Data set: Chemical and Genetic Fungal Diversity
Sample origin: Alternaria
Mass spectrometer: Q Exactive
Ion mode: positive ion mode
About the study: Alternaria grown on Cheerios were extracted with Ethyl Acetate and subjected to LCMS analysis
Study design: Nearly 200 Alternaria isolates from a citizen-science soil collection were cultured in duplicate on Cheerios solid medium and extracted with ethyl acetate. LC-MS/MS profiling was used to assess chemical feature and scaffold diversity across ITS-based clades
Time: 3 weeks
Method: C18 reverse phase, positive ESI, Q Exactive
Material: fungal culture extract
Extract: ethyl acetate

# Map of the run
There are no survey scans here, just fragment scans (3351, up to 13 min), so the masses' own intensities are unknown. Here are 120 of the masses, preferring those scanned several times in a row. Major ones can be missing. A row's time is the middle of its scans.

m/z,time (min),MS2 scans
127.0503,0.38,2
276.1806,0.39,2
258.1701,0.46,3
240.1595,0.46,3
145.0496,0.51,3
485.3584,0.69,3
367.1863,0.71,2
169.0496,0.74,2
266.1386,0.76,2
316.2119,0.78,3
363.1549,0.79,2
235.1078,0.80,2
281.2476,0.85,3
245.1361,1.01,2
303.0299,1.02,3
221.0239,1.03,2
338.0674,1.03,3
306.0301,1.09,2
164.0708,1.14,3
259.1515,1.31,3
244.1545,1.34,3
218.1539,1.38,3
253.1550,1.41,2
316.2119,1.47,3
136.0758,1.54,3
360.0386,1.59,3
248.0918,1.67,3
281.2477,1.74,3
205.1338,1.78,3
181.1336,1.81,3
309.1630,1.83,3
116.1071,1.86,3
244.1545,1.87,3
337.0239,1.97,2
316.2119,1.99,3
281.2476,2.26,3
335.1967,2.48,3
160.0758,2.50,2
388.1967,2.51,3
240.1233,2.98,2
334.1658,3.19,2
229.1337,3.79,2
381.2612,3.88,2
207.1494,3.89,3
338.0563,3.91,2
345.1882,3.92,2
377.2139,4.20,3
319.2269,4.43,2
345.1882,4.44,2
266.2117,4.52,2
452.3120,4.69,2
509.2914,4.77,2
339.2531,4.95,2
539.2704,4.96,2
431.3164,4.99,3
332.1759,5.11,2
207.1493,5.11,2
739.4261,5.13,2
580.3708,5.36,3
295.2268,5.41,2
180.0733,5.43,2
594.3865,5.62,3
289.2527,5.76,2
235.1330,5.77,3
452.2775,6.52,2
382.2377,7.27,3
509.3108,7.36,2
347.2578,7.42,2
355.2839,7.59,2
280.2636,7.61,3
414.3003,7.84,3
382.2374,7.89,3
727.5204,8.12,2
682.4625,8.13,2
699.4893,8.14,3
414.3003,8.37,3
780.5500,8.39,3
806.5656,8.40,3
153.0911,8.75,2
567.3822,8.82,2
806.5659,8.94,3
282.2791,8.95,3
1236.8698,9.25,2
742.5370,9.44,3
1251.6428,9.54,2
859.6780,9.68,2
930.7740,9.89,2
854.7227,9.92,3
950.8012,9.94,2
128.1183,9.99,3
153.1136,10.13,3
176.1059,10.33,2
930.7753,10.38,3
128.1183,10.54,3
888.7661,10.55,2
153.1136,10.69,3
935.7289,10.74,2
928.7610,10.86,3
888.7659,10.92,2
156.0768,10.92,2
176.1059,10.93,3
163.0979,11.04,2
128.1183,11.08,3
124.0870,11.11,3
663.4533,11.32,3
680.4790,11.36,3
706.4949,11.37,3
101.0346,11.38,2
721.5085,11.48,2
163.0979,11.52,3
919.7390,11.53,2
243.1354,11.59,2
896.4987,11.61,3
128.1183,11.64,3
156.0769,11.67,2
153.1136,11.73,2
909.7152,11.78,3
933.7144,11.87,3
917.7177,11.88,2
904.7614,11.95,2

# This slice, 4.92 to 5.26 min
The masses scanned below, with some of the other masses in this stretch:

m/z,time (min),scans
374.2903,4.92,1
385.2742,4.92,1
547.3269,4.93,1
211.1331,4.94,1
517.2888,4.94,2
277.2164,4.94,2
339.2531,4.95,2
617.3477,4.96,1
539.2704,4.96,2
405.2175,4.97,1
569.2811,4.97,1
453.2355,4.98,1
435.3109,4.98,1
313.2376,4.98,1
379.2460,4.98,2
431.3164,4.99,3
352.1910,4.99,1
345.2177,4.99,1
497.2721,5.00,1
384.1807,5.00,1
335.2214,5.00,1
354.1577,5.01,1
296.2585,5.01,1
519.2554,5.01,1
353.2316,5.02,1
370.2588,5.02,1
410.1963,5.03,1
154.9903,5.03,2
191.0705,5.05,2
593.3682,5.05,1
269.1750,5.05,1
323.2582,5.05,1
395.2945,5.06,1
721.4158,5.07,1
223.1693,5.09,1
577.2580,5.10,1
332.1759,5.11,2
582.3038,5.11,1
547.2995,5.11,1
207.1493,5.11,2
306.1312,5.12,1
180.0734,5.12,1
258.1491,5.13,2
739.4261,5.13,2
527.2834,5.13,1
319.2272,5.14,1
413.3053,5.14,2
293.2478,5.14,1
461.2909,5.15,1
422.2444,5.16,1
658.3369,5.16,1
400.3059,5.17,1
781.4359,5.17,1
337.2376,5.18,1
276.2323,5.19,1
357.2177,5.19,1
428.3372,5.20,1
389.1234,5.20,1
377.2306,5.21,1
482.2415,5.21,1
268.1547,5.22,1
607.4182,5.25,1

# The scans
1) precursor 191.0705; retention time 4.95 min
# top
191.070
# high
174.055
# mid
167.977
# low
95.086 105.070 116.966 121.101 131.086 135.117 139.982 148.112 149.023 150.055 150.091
Likely calcium adduct ion: CaC5H15N2O3+.

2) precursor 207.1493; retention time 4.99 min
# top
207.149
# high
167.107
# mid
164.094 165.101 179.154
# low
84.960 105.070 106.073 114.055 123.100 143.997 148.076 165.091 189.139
Ion C12H19N2O+, likely [M+H]+ of C12H18N2O; structure open.

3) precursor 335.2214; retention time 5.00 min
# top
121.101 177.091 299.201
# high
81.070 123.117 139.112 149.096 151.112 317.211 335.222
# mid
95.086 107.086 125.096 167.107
Composition C20H31O4+; not identified further.
Peaks:
335.222: C20H31O4+ precursor
317.211: C20H29O3+
299.201: C20H27O2+
177.091: C11H13O2+
167.107: C10H15O2+
151.112: C10H15O+
149.096: C10H13O+
139.112: C9H15O+
125.096: C8H13O+
123.117: C9H15+
121.101: C9H13+
107.086: C8H11+
95.086: C7H11+
81.070: C6H9+

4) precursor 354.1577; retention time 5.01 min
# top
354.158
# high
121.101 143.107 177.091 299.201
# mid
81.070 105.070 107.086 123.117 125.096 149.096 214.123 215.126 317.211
Ion C21H21N3NaO+, likely [M+Na]+ of C21H21N3O; structure open. Class: Indoles and derivatives. This ion alone may not settle the call.
Peaks:
354.158: C21H21N3NaO+ precursor
214.123: C14H16NO+
149.096: C10H13O+
125.096: C8H13O+
123.117: C9H15+
121.101: C9H13+
107.086: C8H11+
105.070: C8H9+
81.070: C6H9+

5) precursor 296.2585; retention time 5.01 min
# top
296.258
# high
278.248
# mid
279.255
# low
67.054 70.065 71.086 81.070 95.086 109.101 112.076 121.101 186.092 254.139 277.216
Composition C18H34NO2+; not identified further.
Peaks:
296.258: C18H34NO2+ precursor
278.248: C18H32NO+
121.101: C9H13+
112.076: C6H10NO+
109.101: C8H13+
95.086: C7H11+
81.070: C6H9+
71.086: C5H11+
70.065: C4H8N+
67.054: C5H7+

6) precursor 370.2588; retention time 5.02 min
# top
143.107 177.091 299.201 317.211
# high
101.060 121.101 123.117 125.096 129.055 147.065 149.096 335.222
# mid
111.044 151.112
Ion C20H36NO5+, likely [M+NH4]+ of C20H32O5; structure open. Class: Prenol lipids.
Peaks:
335.222: C20H31O4+
317.211: C20H29O3+
299.201: C20H27O2+
177.091: C11H13O2+
151.112: C10H15O+
149.096: C10H13O+
147.065: C6H11O4+
143.107: C8H15O2+
129.055: C6H9O3+
125.096: C8H13O+
123.117: C9H15+
121.101: C9H13+
111.044: C6H7O2+
101.060: C5H9O2+

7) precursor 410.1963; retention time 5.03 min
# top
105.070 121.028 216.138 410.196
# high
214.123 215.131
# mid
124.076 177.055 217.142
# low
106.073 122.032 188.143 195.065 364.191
Ion C24H28NO5+, likely [M+H]+ of C24H27NO5; structure open.
Peaks:
410.196: C24H28NO5+ precursor
364.191: C23H26NO3+
216.138: C14H18NO+
215.131: C14H17NO+•
214.123: C14H16NO+
177.055: C10H9O3+
124.076: C7H10NO+
121.028: C7H5O2+
105.070: C8H9+

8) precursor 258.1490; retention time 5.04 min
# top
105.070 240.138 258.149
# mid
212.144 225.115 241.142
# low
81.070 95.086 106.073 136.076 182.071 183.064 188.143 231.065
Composition C16H20NO2+; not identified further.
Peaks:
258.149: C16H20NO2+ precursor
240.138: C16H18NO+
225.115: C15H15NO+•
212.144: C15H18N+
105.070: C8H9+

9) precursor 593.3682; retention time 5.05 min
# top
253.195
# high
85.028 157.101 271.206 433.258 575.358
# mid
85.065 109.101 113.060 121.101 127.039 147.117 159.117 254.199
Composition C33H53O9+; not identified further. Class: Steroids and steroid derivatives.
Peaks:
575.358: C33H51O8+
433.258: C25H37O6+
271.206: C19H27O+
253.195: C19H25+
159.117: C12H15+
157.101: C12H13+
147.117: C11H15+
127.039: C6H7O3+
121.101: C9H13+
113.060: C6H9O2+
109.101: C8H13+
85.065: C5H9O+
85.028: C4H5O2+

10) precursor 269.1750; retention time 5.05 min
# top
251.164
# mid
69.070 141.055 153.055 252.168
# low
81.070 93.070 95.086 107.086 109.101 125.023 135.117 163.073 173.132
Composition C15H25O4+; not identified further.
Peaks:
251.164: C15H23O3+
153.055: C8H9O3+
141.055: C7H9O3+
135.117: C10H15+
125.023: C6H5O3+
69.070: C5H9+

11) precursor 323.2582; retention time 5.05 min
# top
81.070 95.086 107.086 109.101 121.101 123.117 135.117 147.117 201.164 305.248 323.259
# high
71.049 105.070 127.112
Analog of Androstane-3,17-diol (CC12CCC3C(CCC4CC(O)CCC43C)C1CCC2O); mass difference +30.0106, +CH2O. That gives C20H34O3 ([M+H]+). The formula is firmer than the structure.
Peaks:
323.259: C20H35O3+ precursor
305.248: C20H33O2+
147.117: C11H15+
135.117: C10H15+
123.117: C9H15+
121.101: C9H13+
109.101: C8H13+
107.086: C8H11+
105.070: C8H9+
95.086: C7H11+
81.070: C6H9+
71.049: C4H7O+

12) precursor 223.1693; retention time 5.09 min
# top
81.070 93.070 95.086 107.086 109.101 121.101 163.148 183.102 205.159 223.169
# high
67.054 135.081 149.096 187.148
Composition C14H23O2+; not identified further.
Peaks:
223.169: C14H23O2+ precursor
205.159: C14H21O+
187.148: C14H19+
163.148: C12H19+
149.096: C10H13O+
135.081: C9H11O+
121.101: C9H13+
109.101: C8H13+
107.086: C8H11+
95.086: C7H11+
93.070: C7H9+
81.070: C6H9+
67.054: C5H7+

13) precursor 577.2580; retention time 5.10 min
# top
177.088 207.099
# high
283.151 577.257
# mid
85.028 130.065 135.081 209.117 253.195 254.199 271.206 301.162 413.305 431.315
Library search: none. No confident formula. Small ions: 135.081 C9H11O+, 130.065 C9H8N+, 85.028 C4H5O2+.

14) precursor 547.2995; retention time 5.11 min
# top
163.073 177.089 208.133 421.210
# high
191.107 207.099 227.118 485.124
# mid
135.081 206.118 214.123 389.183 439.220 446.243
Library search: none. Candidate ion formulas, none certain: C27H44N2NaO8+ 0.18. Small ions: 135.081 C9H11O+.

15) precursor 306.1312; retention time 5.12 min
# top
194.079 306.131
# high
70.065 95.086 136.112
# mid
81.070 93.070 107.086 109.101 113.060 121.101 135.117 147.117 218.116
Best ion formula, uncertain: C14H21NNaO5+.
Peaks:
306.131: C14H21NNaO5+ precursor
218.116: C11H17NNaO2+
194.079: C8H13NNaO3+
147.117: C11H15+
136.112: C9H14N+
135.117: C10H15+
121.101: C9H13+
113.060: C6H9O2+
109.101: C8H13+
107.086: C8H11+
95.086: C7H11+
93.070: C7H9+
81.070: C6H9+
70.065: C4H8N+

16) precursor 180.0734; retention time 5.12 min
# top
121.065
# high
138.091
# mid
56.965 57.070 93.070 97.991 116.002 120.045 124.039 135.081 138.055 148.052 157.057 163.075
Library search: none. No confident formula. Small ions: 57.070 C4H9+.

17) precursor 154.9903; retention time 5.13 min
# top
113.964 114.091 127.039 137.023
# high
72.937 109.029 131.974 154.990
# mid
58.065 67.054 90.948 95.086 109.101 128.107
Likely iron adduct ion: FeC4H7N2O+. A better scan would help confirm this.

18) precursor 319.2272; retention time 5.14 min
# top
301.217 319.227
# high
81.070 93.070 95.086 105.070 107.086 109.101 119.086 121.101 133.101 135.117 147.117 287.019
Composition C20H31O3+; not identified further.
Peaks:
319.227: C20H31O3+ precursor
301.217: C20H29O2+
147.117: C11H15+
135.117: C10H15+
133.101: C10H13+
121.101: C9H13+
119.086: C9H11+
109.101: C8H13+
107.086: C8H11+
105.070: C8H9+
95.086: C7H11+
93.070: C7H9+
81.070: C6H9+

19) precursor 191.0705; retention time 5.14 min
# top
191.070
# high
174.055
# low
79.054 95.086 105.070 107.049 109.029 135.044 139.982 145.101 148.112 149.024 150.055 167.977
Likely calcium adduct ion: CaC5H15N2O3+.

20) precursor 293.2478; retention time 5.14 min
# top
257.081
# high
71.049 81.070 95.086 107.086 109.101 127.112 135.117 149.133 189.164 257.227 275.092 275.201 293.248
Composition C19H33O2+; not identified further.
Peaks:
293.248: C19H33O2+ precursor
257.227: C19H29+
189.164: C14H21+
149.133: C11H17+
135.117: C10H15+
127.112: C8H15O+
109.101: C8H13+
107.086: C8H11+
95.086: C7H11+
81.070: C6H9+
71.049: C4H7O+

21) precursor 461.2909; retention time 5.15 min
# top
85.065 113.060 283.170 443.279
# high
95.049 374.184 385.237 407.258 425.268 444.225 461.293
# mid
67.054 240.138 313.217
Ion C27H41O6+, likely [M+H]+ of C27H40O6; structure open.
Peaks:
461.293: C27H41O6+ precursor
443.279: C27H39O5+
425.268: C27H37O4+
407.258: C27H35O3+
385.237: C24H33O4+
313.217: C21H29O2+
283.170: C19H23O2+
113.060: C6H9O2+
95.049: C6H7O+
85.065: C5H9O+
67.054: C5H7+

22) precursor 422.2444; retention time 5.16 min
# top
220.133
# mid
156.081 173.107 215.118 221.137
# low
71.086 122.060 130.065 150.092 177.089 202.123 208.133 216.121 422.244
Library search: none. Candidate ion formulas, none certain: C25H32N3O3+ 0.78. The first would be C25H31N3O3 as [M+H]+. If C25H32N3O3+: fragment formulas: 220.133 C13H18NO2+, 215.118 C13H15N2O+, 173.107 C11H13N2+, 156.081 C11H10N+.

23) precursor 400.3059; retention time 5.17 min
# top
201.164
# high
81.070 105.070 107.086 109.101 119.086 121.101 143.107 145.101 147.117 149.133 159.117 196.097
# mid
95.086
Composition C22H42NO5+; not identified further. Class: Prenol lipids.
Peaks:
201.164: C15H21+
196.097: C10H14NO3+
159.117: C12H15+
149.133: C11H17+
147.117: C11H15+
145.101: C11H13+
143.107: C8H15O2+
121.101: C9H13+
119.086: C9H11+
109.101: C8H13+
107.086: C8H11+
105.070: C8H9+
95.086: C7H11+
81.070: C6H9+

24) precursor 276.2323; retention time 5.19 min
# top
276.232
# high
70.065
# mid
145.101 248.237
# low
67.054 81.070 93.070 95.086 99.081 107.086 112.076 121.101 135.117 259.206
Composition C18H30NO+; not identified further.
Peaks:
276.232: C18H30NO+ precursor
259.206: C18H27O+
248.237: C17H30N+
145.101: C11H13+
135.117: C10H15+
121.101: C9H13+
112.076: C6H10NO+
107.086: C8H11+
99.081: C6H11O+
95.086: C7H11+
93.070: C7H9+
81.070: C6H9+
70.065: C4H8N+
67.054: C5H7+

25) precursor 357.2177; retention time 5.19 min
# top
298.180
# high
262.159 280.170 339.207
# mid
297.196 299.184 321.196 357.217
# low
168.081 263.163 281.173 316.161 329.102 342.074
Ion C21H29N2O3+, likely [M+H]+ of C21H28N2O3; structure open.
Peaks:
357.217: C21H29N2O3+ precursor
339.207: C21H27N2O2+
321.196: C21H25N2O+
298.180: C19H24NO2+
297.196: C19H25N2O+
280.170: C19H22NO+
262.159: C19H20N+

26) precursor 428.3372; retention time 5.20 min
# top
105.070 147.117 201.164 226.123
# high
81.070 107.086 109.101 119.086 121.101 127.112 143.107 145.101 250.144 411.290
Ion C24H46NO5+, likely [M+NH4]+ of C24H42O5; structure open.
Peaks:
201.164: C15H21+
147.117: C11H15+
145.101: C11H13+
143.107: C8H15O2+
127.112: C8H15O+
121.101: C9H13+
119.086: C9H11+
109.101: C8H13+
107.086: C8H11+
105.070: C8H9+
81.070: C6H9+

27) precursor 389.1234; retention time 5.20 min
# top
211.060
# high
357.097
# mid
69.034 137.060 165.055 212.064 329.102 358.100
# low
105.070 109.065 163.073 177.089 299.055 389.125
Neutral formula C20H20O8 ([M+H]+); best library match 3-O-methylfunicone, SMILES CC=Cc1occ(C(=O)c2c(OC)cc(OC)cc2C(=O)OC)c(=O)c1OC. Belongs to Organic oxygen compounds > Organooxygen compounds.
Peaks:
389.125: C20H21O8+ precursor
357.097: C19H17O7+
329.102: C18H17O6+ (piece *c1cc(OC)cc(OC)c1C(=O)c1coc(C=CC)c(OC)c1=O)
299.055: C16H11O6+
211.060: C10H11O5+
165.055: C9H9O3+ (piece *c1coc(C=CC)c(OC)c1=O)
137.060: C8H9O2+
109.065: C7H9O+
69.034: C4H5O+

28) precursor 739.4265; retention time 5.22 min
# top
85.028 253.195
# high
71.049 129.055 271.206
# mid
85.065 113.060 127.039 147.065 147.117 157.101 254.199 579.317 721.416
Tentatively CC1OC(OC2C(OC3CCC4(C)C(=CCC5C4CCC4(C)C5CC5OC6(CCC(CO)CO6)C(C)C54)C3)OC(CO)C(O)C2O)C(O)C(O)C1O or a related isomer (C39H62O13, [M+H]+). Class: Steroids and steroid derivatives.
Peaks:
721.416: C39H61O12+
579.317: C31H47O10+
271.206: C19H27O+
253.195: C19H25+
157.101: C12H13+
147.117: C11H15+
147.065: C6H11O4+
129.055: C6H9O3+
127.039: C6H7O3+
113.060: C6H9O2+
85.065: C5H9O+
85.028: C4H5O2+
71.049: C4H7O+

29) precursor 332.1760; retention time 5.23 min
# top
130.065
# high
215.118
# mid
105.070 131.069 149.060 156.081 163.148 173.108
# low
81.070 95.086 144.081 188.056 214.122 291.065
Ion C21H22N3O+, likely [M+H]+ of C21H21N3O; structure open. Class: Indoles and derivatives.
Candidates for C21H21N3O [M+H]+, with the chance of each:
CC(=O)NCCc1c(Cc2c[nH]c3ccccc23)[nH]c2ccccc12 (in silico), p=0.17
other, p=0.83
Peaks:
215.118: C13H15N2O+
214.122: C14H16NO+
173.108: C11H13N2+
156.081: C11H10N+
130.065: C9H8N+
105.070: C8H9+

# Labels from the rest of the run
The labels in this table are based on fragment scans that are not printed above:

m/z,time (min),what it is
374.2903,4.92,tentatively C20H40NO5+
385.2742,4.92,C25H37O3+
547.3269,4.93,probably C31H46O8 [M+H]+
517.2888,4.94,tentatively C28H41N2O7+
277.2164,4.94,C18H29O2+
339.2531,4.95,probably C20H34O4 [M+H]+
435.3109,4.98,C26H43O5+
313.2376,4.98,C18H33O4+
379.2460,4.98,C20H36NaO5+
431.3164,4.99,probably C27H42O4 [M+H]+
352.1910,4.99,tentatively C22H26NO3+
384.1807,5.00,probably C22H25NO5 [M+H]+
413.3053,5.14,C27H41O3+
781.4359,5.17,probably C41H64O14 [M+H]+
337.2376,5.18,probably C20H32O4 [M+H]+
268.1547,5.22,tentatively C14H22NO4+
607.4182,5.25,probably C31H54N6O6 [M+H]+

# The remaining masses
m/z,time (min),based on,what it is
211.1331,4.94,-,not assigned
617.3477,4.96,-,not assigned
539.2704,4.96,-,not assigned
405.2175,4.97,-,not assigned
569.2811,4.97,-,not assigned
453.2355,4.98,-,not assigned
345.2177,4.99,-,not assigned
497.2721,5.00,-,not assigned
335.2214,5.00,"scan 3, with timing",probably [M+H-H2O]+ of the molecule that gives 370.2588 (C20H32O5)
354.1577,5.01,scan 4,probably C21H21N3O [M+Na]+
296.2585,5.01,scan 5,C18H34NO2+
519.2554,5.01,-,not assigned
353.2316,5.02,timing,probably [M+H]+ of the molecule that gives 370.2588 (C20H32O5)
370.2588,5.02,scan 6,probably C20H32O5 [M+NH4]+
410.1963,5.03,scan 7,probably C24H27NO5 [M+H]+
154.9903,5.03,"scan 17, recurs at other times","probably an iron adduct ion (perhaps background, or a peak's tail)"
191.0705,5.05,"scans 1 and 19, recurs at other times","probably a calcium adduct ion (perhaps background, or a peak's tail)"
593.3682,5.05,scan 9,C33H53O9+
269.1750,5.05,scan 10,C15H25O4+
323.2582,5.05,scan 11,probably C20H34O3 [M+H]+
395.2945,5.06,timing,probably [M+H-2H2O]+ of the molecule that gives 431.3164 (C27H42O4)
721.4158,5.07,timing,probably [M+H-H2O]+ of the molecule that gives 739.4261 (C39H62O13)
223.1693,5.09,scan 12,C14H23O2+
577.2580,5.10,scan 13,not assigned
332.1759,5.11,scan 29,probably C21H21N3O [M+H]+
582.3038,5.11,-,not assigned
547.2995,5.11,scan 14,not assigned
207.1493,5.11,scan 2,probably C12H18N2O [M+H]+
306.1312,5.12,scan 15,tentatively C14H21NNaO5+
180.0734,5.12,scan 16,not assigned
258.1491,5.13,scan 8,C16H20NO2+
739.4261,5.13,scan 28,"tentatively CC1OC(OC2C(OC3CCC4(C)C(=CCC5C4CCC4(C)C5CC5OC6(CCC(CO)CO6)C(C)C54)C3)OC(CO)C(O)C2O)C(O)C(O)C1O or an isomer, C39H62O13 [M+H]+"
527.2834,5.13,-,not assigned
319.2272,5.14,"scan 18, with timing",probably [M+H-H2O]+ of the molecule that gives 337.2376 (C20H32O4)
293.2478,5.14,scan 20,C19H33O2+
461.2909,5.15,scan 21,probably C27H40O6 [M+H]+
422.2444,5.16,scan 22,not assigned
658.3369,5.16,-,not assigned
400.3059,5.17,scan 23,C22H42NO5+
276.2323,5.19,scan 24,C18H30NO+
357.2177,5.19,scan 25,probably C21H28N2O3 [M+H]+
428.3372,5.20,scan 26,probably C24H42O5 [M+NH4]+
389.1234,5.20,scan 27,"putatively 3-O-methylfunicone, C20H20O8 [M+H]+"
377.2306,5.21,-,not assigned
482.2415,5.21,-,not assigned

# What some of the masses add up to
- At 4.99 min, 2 masses probably come from one molecule, C27H42O4: 431.3164 [M+H]+ and 395.2945 [M+H-2H2O]+.
- At 5.02 min, 3 masses probably come from one molecule, C20H32O5: 370.2588 [M+NH4]+, 353.2316 [M+H]+ and 335.2214 [M+H-H2O]+.
- At 5.13 min, 2 masses probably come from one molecule, tentatively CC1OC(OC2C(OC3CCC4(C)C(=CCC5C4CCC4(C)C5CC5OC6(CCC(CO)CO6)C(C)C54)C3)OC(CO)C(O)C2O)C(O)C(O)C1O or an isomer (C39H62O13): 739.4261 [M+H]+ and 721.4158 [M+H-H2O]+.
- At 5.18 min, 2 masses probably come from one molecule, C20H32O4: 337.2376 [M+H]+ and 319.2272 [M+H-H2O]+.